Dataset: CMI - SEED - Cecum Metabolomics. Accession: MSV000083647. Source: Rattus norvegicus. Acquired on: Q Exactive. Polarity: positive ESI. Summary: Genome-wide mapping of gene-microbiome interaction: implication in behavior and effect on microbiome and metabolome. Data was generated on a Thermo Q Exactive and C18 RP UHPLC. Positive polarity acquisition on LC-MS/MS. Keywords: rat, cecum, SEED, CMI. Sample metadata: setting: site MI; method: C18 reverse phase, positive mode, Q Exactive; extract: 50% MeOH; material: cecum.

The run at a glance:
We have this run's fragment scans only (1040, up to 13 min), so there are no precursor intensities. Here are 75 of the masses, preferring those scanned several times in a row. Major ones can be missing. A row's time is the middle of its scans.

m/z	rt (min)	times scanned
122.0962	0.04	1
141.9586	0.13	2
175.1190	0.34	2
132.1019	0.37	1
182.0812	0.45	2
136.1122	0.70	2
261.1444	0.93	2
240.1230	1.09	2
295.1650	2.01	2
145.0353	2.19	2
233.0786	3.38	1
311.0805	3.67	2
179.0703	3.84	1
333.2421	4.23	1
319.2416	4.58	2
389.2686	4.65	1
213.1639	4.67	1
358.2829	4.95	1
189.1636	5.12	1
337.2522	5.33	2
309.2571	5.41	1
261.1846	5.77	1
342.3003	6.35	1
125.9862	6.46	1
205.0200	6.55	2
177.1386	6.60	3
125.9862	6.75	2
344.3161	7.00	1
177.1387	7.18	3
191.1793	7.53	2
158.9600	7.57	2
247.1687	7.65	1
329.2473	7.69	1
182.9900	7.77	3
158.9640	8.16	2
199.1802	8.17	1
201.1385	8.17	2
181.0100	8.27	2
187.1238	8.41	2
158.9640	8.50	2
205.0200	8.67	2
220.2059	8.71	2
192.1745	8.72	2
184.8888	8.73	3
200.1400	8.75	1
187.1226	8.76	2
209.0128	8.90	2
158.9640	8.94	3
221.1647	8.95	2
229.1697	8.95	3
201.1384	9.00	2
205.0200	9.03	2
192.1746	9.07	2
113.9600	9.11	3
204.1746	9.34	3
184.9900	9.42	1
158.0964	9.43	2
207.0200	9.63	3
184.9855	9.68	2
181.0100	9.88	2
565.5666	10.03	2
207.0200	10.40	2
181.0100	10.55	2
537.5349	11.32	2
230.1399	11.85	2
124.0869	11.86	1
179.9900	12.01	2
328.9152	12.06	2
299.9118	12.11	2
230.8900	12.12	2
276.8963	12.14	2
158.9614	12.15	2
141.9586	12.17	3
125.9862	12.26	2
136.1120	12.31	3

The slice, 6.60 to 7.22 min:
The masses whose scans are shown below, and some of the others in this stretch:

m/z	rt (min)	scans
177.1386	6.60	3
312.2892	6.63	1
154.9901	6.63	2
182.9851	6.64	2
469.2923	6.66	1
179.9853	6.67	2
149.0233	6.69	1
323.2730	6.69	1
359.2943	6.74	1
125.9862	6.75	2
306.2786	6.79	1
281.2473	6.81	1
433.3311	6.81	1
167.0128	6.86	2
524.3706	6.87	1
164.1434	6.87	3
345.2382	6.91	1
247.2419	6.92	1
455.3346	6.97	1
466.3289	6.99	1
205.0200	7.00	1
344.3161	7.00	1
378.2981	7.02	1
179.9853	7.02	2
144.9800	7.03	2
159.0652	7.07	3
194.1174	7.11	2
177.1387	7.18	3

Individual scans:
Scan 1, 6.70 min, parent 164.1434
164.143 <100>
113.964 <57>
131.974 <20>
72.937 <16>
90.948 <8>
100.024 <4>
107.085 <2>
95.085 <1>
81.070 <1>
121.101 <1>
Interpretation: Likely inorganic or metal-containing ion. A better scan would help confirm this. Confidence 0.78.

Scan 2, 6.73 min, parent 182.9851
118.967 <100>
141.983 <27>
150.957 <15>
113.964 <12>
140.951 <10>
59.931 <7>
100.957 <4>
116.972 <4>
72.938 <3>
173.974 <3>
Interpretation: Likely inorganic or metal-containing ion. Confidence 0.80.

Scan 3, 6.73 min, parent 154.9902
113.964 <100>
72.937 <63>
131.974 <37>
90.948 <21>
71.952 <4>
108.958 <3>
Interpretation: Likely inorganic or metal-containing ion. Confidence 0.80.

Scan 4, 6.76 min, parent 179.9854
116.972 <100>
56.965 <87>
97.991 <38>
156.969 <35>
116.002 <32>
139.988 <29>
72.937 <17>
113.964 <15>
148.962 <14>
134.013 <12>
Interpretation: Likely inorganic or metal-containing ion. Confidence 0.80.

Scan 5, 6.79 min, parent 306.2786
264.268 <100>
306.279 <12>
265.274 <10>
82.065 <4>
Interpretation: Tentative composition C20H36NO+. Confidence 0.74.
Assigned peaks:
- 82.065 C5H8N+
- 264.268 C18H34N+ loss of C2H2O
- 306.279 C20H36NO+ precursor

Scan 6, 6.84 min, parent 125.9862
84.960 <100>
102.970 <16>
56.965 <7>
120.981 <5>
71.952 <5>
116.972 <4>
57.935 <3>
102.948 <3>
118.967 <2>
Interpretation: Likely inorganic or metal-containing ion. Confidence 0.80.

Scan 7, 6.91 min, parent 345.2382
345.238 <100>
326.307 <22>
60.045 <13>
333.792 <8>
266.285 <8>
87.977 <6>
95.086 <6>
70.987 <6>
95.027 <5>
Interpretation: Tentative composition C17H33N2O5+. A better scan would help confirm this.

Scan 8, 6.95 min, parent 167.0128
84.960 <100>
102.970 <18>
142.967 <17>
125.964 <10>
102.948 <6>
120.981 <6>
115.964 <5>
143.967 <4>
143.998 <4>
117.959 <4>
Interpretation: Likely inorganic or metal-containing ion. Confidence 0.80.

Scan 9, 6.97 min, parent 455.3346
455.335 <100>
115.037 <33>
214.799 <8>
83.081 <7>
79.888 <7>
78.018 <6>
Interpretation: Tentative composition C24H48NaO6+. Confidence 0.88.
Assigned peaks:
- 115.037 C3H8NaO3+
- 455.335 C24H48NaO6+ precursor

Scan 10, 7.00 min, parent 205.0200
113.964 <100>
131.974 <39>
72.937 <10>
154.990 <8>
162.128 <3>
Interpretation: Likely inorganic or metal-containing ion. Confidence 0.80.

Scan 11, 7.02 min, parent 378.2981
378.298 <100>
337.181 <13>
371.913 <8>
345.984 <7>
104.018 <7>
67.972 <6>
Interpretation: The ion is C21H41NNaO3+. This ion alone may not settle the call.

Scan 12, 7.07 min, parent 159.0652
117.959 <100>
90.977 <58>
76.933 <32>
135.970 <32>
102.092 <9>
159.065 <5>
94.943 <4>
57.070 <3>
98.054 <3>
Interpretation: Likely inorganic or metal-containing ion. Confidence 0.80.

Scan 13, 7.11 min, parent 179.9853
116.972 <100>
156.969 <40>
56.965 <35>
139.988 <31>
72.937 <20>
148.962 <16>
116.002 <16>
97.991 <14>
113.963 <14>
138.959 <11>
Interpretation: Likely inorganic or metal-containing ion. Confidence 0.80.

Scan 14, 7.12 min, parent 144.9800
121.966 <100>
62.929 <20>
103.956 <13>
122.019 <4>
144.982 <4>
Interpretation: Likely inorganic or metal-containing ion. A better scan would help confirm this. Confidence 0.78.

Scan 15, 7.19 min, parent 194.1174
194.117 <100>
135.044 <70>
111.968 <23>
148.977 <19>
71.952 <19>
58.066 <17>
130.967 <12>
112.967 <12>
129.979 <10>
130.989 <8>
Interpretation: C11H16NO2+; most likely C11H16NO2 as [M]+. No structure assigned.

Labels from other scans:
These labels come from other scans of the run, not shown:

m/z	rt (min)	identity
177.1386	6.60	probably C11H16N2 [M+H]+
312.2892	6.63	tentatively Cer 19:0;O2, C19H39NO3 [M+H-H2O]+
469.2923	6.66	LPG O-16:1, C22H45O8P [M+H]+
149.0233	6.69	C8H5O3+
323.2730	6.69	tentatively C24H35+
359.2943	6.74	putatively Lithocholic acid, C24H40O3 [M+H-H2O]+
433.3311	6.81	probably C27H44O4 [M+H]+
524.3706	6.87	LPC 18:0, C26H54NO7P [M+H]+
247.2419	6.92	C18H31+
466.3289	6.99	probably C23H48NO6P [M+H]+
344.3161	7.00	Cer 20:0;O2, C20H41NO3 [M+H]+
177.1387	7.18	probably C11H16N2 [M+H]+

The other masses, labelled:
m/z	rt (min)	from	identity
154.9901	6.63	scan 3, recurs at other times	probably an inorganic or metal-containing ion (perhaps background, or a peak's tail)
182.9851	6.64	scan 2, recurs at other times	probably an inorganic or metal-containing ion (perhaps background, or a peak's tail)
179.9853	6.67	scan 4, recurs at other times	probably an inorganic or metal-containing ion (perhaps background, or a peak's tail)
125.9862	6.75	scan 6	probably an inorganic or metal-containing ion
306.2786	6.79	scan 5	tentatively C20H36NO+
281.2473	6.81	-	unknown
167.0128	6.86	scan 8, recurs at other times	probably an inorganic or metal-containing ion (perhaps background, or a peak's tail)
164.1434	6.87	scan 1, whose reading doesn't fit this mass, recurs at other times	unknown (perhaps background, or a peak's tail)
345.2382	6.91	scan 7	tentatively C17H33N2O5+
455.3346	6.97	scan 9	tentatively C24H48NaO6+
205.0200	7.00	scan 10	probably an inorganic or metal-containing ion
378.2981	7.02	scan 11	probably C21H41NNaO3+
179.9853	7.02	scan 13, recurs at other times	probably an inorganic or metal-containing ion (perhaps background, or a peak's tail)
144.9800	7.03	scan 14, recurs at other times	probably an inorganic or metal-containing ion (perhaps background, or a peak's tail)
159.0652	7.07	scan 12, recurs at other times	probably an inorganic or metal-containing ion (perhaps background, or a peak's tail)
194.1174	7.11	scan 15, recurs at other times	probably C11H16NO2 [M]+ (perhaps background, or a peak's tail)